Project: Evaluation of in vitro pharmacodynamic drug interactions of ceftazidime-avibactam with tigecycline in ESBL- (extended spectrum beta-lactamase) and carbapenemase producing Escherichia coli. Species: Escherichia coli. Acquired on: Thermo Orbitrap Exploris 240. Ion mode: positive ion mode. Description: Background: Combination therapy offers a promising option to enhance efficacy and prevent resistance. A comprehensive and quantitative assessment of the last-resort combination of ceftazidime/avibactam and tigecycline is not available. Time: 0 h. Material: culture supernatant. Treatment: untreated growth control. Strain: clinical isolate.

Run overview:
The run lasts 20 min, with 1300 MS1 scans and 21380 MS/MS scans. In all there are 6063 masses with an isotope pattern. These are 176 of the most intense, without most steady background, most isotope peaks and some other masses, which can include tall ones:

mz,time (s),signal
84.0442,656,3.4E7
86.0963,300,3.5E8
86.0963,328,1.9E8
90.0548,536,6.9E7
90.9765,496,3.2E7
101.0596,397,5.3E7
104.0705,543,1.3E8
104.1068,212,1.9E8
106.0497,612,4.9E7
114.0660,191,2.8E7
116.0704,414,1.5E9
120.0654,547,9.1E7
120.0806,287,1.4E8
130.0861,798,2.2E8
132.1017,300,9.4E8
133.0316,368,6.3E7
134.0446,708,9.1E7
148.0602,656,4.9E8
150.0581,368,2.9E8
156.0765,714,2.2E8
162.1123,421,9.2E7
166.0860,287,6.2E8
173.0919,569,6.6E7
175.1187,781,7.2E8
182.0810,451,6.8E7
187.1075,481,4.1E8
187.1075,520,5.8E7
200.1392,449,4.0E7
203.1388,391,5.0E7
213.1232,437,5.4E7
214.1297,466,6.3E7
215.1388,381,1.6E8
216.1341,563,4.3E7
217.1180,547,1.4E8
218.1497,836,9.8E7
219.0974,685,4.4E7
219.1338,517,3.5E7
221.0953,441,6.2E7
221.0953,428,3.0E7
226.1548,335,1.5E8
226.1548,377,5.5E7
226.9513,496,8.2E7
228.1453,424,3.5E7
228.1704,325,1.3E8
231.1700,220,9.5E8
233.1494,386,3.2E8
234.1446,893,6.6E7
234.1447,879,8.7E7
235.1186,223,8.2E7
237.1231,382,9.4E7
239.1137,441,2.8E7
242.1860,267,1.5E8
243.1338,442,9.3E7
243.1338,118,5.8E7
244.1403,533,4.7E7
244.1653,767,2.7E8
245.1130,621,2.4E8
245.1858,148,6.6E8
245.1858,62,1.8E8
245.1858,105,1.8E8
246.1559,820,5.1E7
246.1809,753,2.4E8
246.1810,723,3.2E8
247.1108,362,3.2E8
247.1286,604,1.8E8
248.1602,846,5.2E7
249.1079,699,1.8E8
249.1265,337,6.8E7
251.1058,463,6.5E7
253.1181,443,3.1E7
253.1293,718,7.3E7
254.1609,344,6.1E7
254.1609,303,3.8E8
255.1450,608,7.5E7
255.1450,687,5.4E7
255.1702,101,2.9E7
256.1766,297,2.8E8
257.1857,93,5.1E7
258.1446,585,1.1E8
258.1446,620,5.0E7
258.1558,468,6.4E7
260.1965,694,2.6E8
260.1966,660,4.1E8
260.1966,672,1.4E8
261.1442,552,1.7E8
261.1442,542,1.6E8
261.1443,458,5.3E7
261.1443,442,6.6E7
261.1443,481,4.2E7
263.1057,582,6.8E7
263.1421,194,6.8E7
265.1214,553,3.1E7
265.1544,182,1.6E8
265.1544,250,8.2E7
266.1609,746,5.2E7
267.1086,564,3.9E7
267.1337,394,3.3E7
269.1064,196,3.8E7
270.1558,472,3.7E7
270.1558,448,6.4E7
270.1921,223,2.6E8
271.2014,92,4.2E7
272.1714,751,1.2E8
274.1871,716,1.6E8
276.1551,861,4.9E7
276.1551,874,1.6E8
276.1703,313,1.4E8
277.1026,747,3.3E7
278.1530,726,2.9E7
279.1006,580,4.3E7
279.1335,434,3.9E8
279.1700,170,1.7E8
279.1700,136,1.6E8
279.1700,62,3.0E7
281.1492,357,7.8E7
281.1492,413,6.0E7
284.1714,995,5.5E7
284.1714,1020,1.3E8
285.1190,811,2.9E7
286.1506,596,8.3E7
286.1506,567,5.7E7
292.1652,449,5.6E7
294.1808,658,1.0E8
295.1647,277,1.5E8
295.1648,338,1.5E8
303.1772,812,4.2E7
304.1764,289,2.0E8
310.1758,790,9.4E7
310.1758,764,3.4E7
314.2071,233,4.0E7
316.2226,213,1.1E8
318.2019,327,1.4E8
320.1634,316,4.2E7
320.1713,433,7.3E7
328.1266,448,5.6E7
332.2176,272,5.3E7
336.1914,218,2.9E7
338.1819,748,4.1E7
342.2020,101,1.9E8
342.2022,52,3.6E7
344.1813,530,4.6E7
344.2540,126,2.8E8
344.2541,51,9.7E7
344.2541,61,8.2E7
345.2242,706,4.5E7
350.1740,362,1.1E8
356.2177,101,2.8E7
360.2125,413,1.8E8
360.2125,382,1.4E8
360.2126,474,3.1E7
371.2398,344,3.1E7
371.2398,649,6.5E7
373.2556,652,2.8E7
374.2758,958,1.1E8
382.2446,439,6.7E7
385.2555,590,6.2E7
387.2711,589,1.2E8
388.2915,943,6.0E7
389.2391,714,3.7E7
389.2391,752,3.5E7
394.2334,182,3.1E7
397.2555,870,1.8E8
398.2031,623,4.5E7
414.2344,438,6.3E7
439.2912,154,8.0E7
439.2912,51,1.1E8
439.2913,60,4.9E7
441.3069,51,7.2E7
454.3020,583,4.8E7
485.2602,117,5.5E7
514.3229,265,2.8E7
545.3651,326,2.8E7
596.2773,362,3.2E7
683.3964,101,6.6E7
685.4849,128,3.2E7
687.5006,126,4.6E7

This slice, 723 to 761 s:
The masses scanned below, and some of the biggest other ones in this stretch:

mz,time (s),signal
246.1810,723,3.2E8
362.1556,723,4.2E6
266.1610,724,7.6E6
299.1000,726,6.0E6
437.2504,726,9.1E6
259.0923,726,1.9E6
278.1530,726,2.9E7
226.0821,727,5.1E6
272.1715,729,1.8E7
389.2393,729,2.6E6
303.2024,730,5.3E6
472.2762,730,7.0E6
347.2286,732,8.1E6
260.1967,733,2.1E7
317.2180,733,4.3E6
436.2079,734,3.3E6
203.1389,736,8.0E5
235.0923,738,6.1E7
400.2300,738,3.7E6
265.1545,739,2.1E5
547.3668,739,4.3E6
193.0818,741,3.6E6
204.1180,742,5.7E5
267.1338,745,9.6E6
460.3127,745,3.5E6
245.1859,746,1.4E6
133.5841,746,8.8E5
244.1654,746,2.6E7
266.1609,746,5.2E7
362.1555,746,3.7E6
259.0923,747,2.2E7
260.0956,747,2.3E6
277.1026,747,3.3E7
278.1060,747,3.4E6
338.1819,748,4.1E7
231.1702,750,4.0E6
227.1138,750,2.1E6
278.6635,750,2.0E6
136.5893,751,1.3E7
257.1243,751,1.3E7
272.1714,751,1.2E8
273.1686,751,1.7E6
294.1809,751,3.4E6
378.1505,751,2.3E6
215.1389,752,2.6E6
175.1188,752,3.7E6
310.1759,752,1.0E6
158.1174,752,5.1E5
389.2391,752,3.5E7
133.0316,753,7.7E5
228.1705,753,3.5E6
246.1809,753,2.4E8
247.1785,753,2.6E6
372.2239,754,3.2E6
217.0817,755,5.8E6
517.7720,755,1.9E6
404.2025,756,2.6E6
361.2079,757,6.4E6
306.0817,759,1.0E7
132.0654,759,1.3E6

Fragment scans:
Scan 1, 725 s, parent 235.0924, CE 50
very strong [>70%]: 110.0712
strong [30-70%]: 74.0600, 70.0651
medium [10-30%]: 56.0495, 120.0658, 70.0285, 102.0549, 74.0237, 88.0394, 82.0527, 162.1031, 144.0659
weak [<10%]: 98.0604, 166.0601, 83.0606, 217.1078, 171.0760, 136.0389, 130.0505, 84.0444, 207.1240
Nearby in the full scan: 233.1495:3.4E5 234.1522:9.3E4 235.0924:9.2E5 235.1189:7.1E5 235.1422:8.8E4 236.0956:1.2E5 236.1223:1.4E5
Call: C8H15N2O6+; most likely C8H14N2O6 as [M+H]+. No structure assigned.
Peak assignments:
56.0495: C3H6N+ loss of C5H9NO6
70.0285: C3H4NO+ loss of C5H11NO5
70.0651: C4H8N+ loss of C4H7NO6
74.0237: C2H4NO2+ loss of C6H11NO4
74.0600: C3H8NO+ loss of C5H7NO5
83.0606: C4H7N2+ loss of C4H8O6
84.0444: C4H6NO+ loss of C4H9NO5
88.0394: C3H6NO2+ loss of C5H9NO4
98.0604: C5H8NO+ loss of C3H7NO5
102.0549: C4H8NO2+ loss of C4H7NO4
120.0658: C4H10NO3+ loss of C4H5NO3
130.0505: C5H8NO3+ loss of C3H7NO3
136.0389: C7H6NO2+
144.0659: C6H10NO3+ loss of C2H5NO3
171.0760: C7H11N2O3+ loss of CH2O2 + H2O
Candidates for C8H14N2O6 [M+H]+, with the chance of each:
beta-aspartyl-threonine, CC(O)C(NC(=O)CC(N)C(=O)O)C(=O)O 35%
aspartylthreonine, CC(O)C(NC(=O)C(N)CC(=O)O)C(=O)O 6%
not listed 59%

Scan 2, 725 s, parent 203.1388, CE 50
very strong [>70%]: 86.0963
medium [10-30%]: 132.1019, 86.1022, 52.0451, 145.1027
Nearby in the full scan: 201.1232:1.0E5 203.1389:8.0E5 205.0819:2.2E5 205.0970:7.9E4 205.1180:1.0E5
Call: C9H19N2O3+; most likely C9H18N2O3 as [M+H]+. No structure assigned. Class: Carboxylic acids and derivatives.
Peak assignments:
86.0963: C5H12N+ loss of C4H7NO3
132.1019: C6H14NO2+ loss of C3H5NO

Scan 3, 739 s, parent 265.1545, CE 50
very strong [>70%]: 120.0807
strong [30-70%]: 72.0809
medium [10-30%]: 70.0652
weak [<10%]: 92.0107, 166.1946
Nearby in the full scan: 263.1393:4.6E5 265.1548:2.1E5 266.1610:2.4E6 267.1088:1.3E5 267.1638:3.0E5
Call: C14H21N2O3+; most likely C14H20N2O3 as [M+H]+. No structure assigned. Class: Carboxylic acids and derivatives.
Peak assignments:
70.0652: C4H8N+ loss of C10H13NO3
72.0809: C4H10N+ loss of C10H11NO3
120.0807: C8H10N+ loss of C6H11NO3
Candidates for C14H20N2O3 [M+H]+, with the chance of each:
Valylphenylalanine, CC(C)C(N)C(=O)NC(Cc1ccccc1)C(=O)O 29%
Phenylalanylvaline, CC(C)C(NC(=O)C(N)Cc1ccccc1)C(=O)O 9%
not listed 62%

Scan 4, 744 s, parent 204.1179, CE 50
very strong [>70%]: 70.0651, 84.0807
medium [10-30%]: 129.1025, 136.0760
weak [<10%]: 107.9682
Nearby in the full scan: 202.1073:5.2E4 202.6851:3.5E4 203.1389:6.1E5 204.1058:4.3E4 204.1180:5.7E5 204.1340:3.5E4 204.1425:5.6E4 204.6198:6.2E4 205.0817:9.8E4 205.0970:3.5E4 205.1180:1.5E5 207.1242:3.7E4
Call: Fragments with one fitting formula: 129.1025 C6H13N2O+, 84.0807 C5H10N+, 70.0651 C4H8N+. No formula scored well. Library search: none.

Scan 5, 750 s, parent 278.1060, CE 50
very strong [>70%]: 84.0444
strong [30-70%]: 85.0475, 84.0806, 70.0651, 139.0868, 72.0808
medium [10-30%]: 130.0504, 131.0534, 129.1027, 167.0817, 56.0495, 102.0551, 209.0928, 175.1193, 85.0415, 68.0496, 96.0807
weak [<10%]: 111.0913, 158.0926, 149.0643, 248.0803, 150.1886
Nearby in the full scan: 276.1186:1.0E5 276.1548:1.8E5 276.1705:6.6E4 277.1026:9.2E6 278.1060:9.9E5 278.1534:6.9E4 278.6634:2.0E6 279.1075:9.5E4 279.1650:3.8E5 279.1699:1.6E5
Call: Likely .gamma.-Glutamyl-L-glutamic Acid, NC(CCC(=O)NC(CCC(=O)O)C(=O)O)C(=O)O (C10H16N2O7, [M+H]+). Class: Carboxylic acids and derivatives. The selected precursor is its M+1 isotope peak.

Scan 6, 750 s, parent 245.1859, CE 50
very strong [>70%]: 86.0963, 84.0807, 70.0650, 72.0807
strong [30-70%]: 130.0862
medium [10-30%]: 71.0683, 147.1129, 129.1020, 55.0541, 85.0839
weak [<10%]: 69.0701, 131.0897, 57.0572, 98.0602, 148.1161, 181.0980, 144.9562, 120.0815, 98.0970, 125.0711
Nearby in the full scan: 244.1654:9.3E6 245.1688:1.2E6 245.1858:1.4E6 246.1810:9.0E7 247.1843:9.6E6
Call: Fragments with one fitting formula: 147.1129 C6H15N2O2+, 130.0862 C6H12NO2+, 129.1020 C6H13N2O+, 86.0963 C5H12N+, 84.0807 C5H10N+, 72.0807 C4H10N+, 70.0650 C4H8N+, 69.0701 C5H9+, 55.0541 C4H7+. No formula scored well. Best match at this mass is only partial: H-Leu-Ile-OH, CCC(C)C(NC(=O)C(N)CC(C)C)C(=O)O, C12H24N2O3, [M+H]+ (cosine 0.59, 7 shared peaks). The spectrum may be mixed.

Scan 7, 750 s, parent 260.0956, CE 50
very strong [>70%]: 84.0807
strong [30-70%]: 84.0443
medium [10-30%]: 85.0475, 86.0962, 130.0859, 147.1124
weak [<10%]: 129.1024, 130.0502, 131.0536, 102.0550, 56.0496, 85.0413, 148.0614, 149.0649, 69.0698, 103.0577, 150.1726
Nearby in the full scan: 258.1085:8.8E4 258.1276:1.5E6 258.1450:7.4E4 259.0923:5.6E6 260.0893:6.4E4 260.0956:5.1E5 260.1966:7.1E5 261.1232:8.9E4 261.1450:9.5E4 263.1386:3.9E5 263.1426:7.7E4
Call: Ion formula C10H15N2O6+; adduct and structure open. Class: Carboxylic acids and derivatives. The selected precursor is its M+1 isotope peak. The spectrum may be mixed.

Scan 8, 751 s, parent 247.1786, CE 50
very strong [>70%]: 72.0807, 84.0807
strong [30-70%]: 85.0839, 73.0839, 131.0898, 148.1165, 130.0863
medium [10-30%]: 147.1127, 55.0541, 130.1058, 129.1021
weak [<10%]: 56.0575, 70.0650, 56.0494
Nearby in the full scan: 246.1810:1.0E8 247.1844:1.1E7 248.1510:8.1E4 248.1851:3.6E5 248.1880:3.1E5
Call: Fragments with one fitting formula: 129.1021 C6H13N2O+, 84.0807 C5H10N+, 72.0807 C4H10N+, 55.0541 C4H7+. No formula scored well. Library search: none. The spectrum may be mixed.

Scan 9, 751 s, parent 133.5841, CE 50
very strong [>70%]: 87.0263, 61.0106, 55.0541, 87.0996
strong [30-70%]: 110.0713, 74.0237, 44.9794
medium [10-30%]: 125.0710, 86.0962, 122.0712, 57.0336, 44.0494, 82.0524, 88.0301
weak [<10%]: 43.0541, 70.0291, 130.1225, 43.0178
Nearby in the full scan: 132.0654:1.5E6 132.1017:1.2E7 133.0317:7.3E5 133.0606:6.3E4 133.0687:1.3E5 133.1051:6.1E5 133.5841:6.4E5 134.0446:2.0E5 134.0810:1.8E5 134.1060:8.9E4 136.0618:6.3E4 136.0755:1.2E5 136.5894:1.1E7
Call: No formula scored well. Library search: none. The spectrum may be mixed.

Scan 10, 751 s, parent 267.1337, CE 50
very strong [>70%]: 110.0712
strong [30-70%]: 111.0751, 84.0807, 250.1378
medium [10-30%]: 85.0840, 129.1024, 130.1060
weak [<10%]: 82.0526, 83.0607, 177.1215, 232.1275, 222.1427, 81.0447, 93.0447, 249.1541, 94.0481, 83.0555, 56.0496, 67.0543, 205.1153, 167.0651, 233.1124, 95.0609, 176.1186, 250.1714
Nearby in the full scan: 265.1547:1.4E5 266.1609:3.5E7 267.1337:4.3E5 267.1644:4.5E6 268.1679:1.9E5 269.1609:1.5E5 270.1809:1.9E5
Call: Ion formula probably C13H19N2O4+. The call may need more than this one scan. The spectrum may be mixed.

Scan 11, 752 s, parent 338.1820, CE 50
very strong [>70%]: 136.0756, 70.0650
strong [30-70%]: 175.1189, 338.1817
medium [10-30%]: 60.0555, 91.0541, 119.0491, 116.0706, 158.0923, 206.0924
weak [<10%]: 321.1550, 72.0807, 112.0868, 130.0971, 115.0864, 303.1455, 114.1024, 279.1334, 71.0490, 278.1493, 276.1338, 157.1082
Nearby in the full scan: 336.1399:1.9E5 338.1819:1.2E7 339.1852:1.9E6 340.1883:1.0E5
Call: Likely Kyotorphin, N=C(N)NCCCC(NC(=O)C(N)Cc1ccc(O)cc1)C(=O)O or a close isomer (C15H23N5O4, [M+H]+). Class: Carboxylic acids and derivatives.
Peak assignments:
70.0650: C4H8N+
72.0807: C4H10N+
91.0541: C7H7+
112.0868: C5H10N3+
115.0864: C5H11N2O+
116.0706: C5H10NO2+
119.0491: C8H7O+
130.0971: C5H12N3O+
136.0756: C8H10NO+
158.0923: C6H12N3O2+ loss of C9H12N2O2
175.1189: C6H15N4O2+ loss of C9H9NO2
206.0924: C10H12N3O2+ loss of C5H12N2O2
303.1455: C15H19N4O3+ loss of H2O + NH3
321.1550: C15H21N4O4+ loss of NH3
338.1817: precursor

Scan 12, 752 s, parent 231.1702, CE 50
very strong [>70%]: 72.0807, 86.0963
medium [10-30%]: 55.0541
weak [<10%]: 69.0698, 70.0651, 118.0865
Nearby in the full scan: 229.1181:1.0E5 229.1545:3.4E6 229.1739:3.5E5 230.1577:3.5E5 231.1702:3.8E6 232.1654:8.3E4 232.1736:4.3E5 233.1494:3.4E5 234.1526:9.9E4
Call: Tentatively ValylIsoleucine, CCC(C)C(NC(=O)C(N)C(C)C)C(=O)O or a related isomer (C11H22N2O3, [M+H]+). Class: Carboxylic acids and derivatives.
Peak assignments:
55.0541: C4H7+ loss of C7H16N2O3
69.0698: C5H9+ loss of C6H14N2O3
72.0807: C4H10N+ loss of C7H13NO3
86.0963: C5H12N+ loss of C6H11NO3

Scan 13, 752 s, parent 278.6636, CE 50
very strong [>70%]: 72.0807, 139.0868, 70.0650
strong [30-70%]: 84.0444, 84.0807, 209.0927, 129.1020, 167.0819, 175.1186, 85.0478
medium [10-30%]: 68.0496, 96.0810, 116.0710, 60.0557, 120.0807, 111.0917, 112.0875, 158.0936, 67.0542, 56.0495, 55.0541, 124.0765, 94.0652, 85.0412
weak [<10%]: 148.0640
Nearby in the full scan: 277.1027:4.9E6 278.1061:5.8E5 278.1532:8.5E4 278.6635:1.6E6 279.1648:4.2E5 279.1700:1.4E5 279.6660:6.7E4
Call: Fragments with one fitting formula: 72.0807 C4H10N+, 70.0650 C4H8N+, 68.0496 C4H6N+, 67.0542 C5H7+, 56.0495 C3H6N+, 55.0541 C4H7+. No formula scored well. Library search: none.

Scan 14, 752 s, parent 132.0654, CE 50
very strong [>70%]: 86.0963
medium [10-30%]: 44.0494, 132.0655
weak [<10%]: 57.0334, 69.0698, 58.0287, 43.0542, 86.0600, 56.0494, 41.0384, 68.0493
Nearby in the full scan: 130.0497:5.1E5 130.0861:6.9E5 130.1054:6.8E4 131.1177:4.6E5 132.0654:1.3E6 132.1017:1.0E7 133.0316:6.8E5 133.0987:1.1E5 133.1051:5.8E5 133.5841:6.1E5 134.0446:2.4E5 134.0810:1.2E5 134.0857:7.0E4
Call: Ion formula C5H10NO3+; adduct and structure open. Much of the strong signal is not assigned to this ion. The spectrum may be mixed.

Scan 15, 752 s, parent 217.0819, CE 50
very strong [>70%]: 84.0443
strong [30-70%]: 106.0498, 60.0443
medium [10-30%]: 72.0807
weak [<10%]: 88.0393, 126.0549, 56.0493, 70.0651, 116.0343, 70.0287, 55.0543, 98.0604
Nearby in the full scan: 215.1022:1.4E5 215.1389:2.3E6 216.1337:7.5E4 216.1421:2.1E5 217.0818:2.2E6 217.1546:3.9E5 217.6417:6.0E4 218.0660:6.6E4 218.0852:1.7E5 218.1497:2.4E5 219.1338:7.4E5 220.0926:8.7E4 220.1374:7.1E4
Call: Tentatively O=C1CCC(C(=O)NC(CO)C(=O)O)N1 or a related isomer (C8H12N2O5, [M+H]+). Class: Carboxylic acids and derivatives.
Peak assignments:
56.0493: C3H6N+ loss of C5H7NO5
60.0443: C2H6NO+ loss of C6H7NO4
70.0287: C3H4NO+ loss of C5H9NO4
70.0651: C4H8N+ loss of C4H5NO5
72.0807: C4H10N+ loss of C4H3NO5
84.0443: C4H6NO+ loss of C4H7NO4
88.0393: C3H6NO2+ loss of C5H7NO3
106.0498: C3H8NO3+ loss of C5H5NO2
116.0343: C4H6NO3+ loss of C4H7NO2
126.0549: C6H8NO2+ loss of C2H5NO3
Candidates, with the chance of each:
O=C1CCC(C(=O)NC(CO)C(=O)O)N1 as [M+H]+ 46%
H-glu-ser-oh, NC(CCC(=O)O)C(=O)NC(CO)C(=O)O as [M+H-H2O]+ 9%
not listed 45%

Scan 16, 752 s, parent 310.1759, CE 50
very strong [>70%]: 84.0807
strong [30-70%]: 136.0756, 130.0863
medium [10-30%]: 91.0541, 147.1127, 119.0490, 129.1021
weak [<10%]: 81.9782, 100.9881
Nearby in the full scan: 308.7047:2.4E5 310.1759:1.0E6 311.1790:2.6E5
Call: Likely tyrosyllysine, NCCCCC(NC(=O)C(N)Cc1ccc(O)cc1)C(=O)O or a close isomer (C15H23N3O4, [M+H]+). Class: Carboxylic acids and derivatives.
Peak assignments:
84.0807: C5H10N+
91.0541: C7H7+
119.0490: C8H7O+ loss of C7H17N3O3
129.1021: C6H13N2O+ loss of C9H11NO3
130.0863: C6H12NO2+ loss of C9H12N2O2
136.0756: C8H10NO+ loss of C7H14N2O3
147.1127: C6H15N2O2+ loss of C9H9NO2

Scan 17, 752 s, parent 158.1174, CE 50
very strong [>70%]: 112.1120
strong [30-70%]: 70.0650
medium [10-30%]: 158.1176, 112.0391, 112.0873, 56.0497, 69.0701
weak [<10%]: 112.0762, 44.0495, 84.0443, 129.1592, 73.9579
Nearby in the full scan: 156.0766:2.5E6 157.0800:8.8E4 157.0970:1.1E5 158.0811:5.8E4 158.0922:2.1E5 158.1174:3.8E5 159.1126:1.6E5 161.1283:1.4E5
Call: C8H16NO2+; most likely C8H15NO2 as [M+H]+. No structure assigned. Class: Carboxylic acids and derivatives.
Peak assignments:
44.0495: C2H6N+ loss of C6H10O2
56.0497: C3H6N+ loss of C5H10O2
69.0701: C5H9+ loss of C3H7NO2
70.0650: C4H8N+ loss of C4H8O2
84.0443: C4H6NO+ loss of C4H10O
112.0762: C6H10NO+ loss of C2H6O
112.1120: C7H14N+ loss of CH2O2
158.1176: precursor
Candidates for C8H15NO2 [M+H]+, with the chance of each:
2-(ethenylamino)-4-methylpentanoic acid, C=CNC(CC(C)C)C(=O)O 18%
2-methyl-4-(2-methylpropyl)-1,3-oxazolidin-5-one, CC(C)CC1NC(C)OC1=O 9%
2-(pentylideneamino)propanoic acid, CCCCC=NC(C)C(=O)O 6%
C=CNC(C(=O)O)C(C)CC (in silico) 5%
not listed 62%

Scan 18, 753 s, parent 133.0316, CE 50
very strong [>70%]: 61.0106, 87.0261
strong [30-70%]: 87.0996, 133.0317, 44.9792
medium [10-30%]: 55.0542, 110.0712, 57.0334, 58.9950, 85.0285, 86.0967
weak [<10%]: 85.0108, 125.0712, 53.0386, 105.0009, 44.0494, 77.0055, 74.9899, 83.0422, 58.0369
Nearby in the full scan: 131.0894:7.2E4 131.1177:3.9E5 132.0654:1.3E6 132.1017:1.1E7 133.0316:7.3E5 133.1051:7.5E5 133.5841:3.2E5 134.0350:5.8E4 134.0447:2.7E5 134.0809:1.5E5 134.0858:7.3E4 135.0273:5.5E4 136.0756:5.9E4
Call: Mass differences fit CH2O2 to 87.0261. Fragments with one fitting formula: 85.0285 C4H5O2+, 57.0334 C3H5O+, 55.0542 C4H7+, 53.0386 C4H5+. No formula scored well. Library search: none. The spectrum may be mixed.

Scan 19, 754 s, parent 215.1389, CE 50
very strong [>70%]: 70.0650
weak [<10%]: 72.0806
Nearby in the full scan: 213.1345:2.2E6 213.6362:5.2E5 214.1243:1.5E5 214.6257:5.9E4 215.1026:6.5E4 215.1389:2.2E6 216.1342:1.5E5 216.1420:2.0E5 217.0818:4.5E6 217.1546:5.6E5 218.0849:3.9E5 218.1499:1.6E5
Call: Likely H-Pro-Val-OH, CC(C)C(NC(=O)C1CCCN1)C(=O)O or a close isomer (C10H18N2O3, [M+H]+). Class: Carboxylic acids and derivatives.
Peak assignments:
70.0650: C4H8N+ loss of C6H11NO3

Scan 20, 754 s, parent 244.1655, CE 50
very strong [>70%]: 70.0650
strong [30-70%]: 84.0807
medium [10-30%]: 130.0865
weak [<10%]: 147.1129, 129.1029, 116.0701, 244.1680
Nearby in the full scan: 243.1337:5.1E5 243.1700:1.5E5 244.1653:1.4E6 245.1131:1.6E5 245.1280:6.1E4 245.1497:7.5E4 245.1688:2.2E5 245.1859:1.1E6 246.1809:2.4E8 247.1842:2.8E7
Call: Tentatively Lysylproline, NCCCCC(N)C(=O)N1CCCC1C(=O)O or a related isomer (C11H21N3O3, [M+H]+). Class: Carboxylic acids and derivatives.
Peak assignments:
70.0650: C4H8N+ loss of C7H14N2O3
84.0807: C5H10N+ loss of C6H12N2O3
116.0701: C5H10NO2+ loss of C6H12N2O
129.1029: C6H13N2O+ loss of C5H9NO2
130.0865: C6H12NO2+ loss of C5H10N2O
147.1129: C6H15N2O2+ loss of C5H7NO
244.1680: precursor
Candidates for C11H21N3O3 [M+H]+, with the chance of each:
Lysylproline, NCCCCC(N)C(=O)N1CCCC1C(=O)O 17%
prolyllysine, NCCCCC(NC(=O)C1CCCN1)C(=O)O 14%
not listed 69%

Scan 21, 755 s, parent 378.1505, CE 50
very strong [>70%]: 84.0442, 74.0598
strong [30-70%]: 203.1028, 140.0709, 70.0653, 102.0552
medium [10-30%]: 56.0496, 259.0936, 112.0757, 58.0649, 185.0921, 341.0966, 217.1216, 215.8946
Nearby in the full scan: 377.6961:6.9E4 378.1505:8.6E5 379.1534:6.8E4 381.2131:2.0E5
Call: Tentatively Thr-Glu-Glu, CC(O)C(N)C(=O)NC(CCC(=O)O)C(=O)NC(CCC(=O)O)C(=O)O or a related isomer (C14H23N3O9, [M+H]+).
Peak assignments:
56.0496: C3H6N+
58.0649: C3H8N+
70.0653: C4H8N+
74.0598: C3H8NO+
84.0442: C4H6NO+
102.0552: C4H8NO2+
112.0757: C6H10NO+
140.0709: C7H10NO2+
185.0921: C8H13N2O3+ loss of C6H11NO6
203.1028: C8H15N2O4+ loss of C6H9NO5
217.1216: C12H15N3O+•

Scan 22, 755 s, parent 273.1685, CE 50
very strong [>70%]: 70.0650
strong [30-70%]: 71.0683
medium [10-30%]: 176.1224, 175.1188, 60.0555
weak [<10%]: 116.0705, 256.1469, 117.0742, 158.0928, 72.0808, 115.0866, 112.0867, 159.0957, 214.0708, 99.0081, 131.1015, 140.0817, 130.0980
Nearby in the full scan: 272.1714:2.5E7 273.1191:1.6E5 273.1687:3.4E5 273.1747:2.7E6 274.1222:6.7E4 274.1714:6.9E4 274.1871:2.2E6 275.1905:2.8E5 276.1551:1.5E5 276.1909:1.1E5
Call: Fragments with one fitting formula: 70.0650 C4H8N+. No formula scored well. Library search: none. The spectrum may be mixed.

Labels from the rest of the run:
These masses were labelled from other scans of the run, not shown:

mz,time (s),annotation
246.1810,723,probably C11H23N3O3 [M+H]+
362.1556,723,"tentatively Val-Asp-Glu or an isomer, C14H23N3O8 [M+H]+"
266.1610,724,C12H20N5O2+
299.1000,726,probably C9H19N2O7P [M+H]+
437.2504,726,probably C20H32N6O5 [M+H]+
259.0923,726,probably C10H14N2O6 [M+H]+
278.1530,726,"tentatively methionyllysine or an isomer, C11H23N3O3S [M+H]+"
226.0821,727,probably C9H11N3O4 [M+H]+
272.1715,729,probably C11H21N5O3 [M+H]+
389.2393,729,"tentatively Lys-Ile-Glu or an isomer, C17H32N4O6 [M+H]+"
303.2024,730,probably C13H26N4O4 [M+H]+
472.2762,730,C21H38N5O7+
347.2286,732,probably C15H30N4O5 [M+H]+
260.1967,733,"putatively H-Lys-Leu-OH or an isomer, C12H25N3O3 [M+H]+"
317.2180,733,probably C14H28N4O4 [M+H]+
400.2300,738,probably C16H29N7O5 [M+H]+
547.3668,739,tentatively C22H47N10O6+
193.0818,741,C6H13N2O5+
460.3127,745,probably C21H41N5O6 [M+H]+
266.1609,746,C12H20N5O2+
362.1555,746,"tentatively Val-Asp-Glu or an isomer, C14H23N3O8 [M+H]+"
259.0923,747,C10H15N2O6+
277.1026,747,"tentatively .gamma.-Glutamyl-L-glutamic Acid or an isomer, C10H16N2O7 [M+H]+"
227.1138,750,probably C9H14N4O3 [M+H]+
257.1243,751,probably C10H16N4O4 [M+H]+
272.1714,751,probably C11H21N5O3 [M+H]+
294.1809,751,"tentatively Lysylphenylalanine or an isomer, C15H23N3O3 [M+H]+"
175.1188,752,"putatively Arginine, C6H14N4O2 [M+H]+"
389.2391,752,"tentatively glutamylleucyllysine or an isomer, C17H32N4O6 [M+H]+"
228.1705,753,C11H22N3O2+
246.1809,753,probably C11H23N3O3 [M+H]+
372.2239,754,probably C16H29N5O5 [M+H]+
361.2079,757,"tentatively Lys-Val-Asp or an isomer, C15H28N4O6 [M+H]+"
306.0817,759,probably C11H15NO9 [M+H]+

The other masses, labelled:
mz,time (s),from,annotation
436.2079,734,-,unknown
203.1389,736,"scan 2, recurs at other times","probably C9H18N2O3 [M+H]+ (perhaps background, or a peak's tail)"
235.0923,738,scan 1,probably C8H14N2O6 [M+H]+
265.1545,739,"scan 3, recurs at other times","probably C14H20N2O3 [M+H]+ (perhaps background, or a peak's tail)"
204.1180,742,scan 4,unknown
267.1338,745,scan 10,tentatively C13H19N2O4+ (the spectrum may be mixed)
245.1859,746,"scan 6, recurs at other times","unknown (perhaps background, or a peak's tail)"
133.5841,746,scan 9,unknown
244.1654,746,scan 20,"tentatively Lysylproline or an isomer, C11H21N3O3 [M+H]+"
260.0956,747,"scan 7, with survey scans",probably an isotope peak of 259.0923
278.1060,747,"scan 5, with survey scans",probably an isotope peak of 277.1026
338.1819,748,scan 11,"likely Kyotorphin or an isomer, C15H23N5O4 [M+H]+"
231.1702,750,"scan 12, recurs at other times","tentatively ValylIsoleucine or an isomer, C11H22N2O3 [M+H]+ (perhaps background, or a peak's tail)"
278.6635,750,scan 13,unknown
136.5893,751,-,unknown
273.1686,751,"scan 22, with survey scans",probably an isotope peak of 272.1714
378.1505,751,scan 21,"tentatively Thr-Glu-Glu or an isomer, C14H23N3O9 [M+H]+"
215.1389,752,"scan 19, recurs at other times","likely H-Pro-Val-OH or an isomer, C10H18N2O3 [M+H]+ (perhaps background, or a peak's tail)"
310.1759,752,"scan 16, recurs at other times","likely tyrosyllysine or an isomer, C15H23N3O4 [M+H]+ (perhaps background, or a peak's tail)"
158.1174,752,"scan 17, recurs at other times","probably C8H15NO2 [M+H]+ (perhaps background, or a peak's tail)"
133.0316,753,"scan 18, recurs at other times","unknown (perhaps background, or a peak's tail)"
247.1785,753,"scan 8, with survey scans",probably an isotope peak of 246.1809
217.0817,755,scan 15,"tentatively O=C1CCC(C(=O)NC(CO)C(=O)O)N1 or an isomer, C8H12N2O5 [M+H]+"
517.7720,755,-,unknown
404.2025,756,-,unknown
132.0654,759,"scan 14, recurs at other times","probably C5H10NO3+ (the spectrum may be mixed) (perhaps background, or a peak's tail)"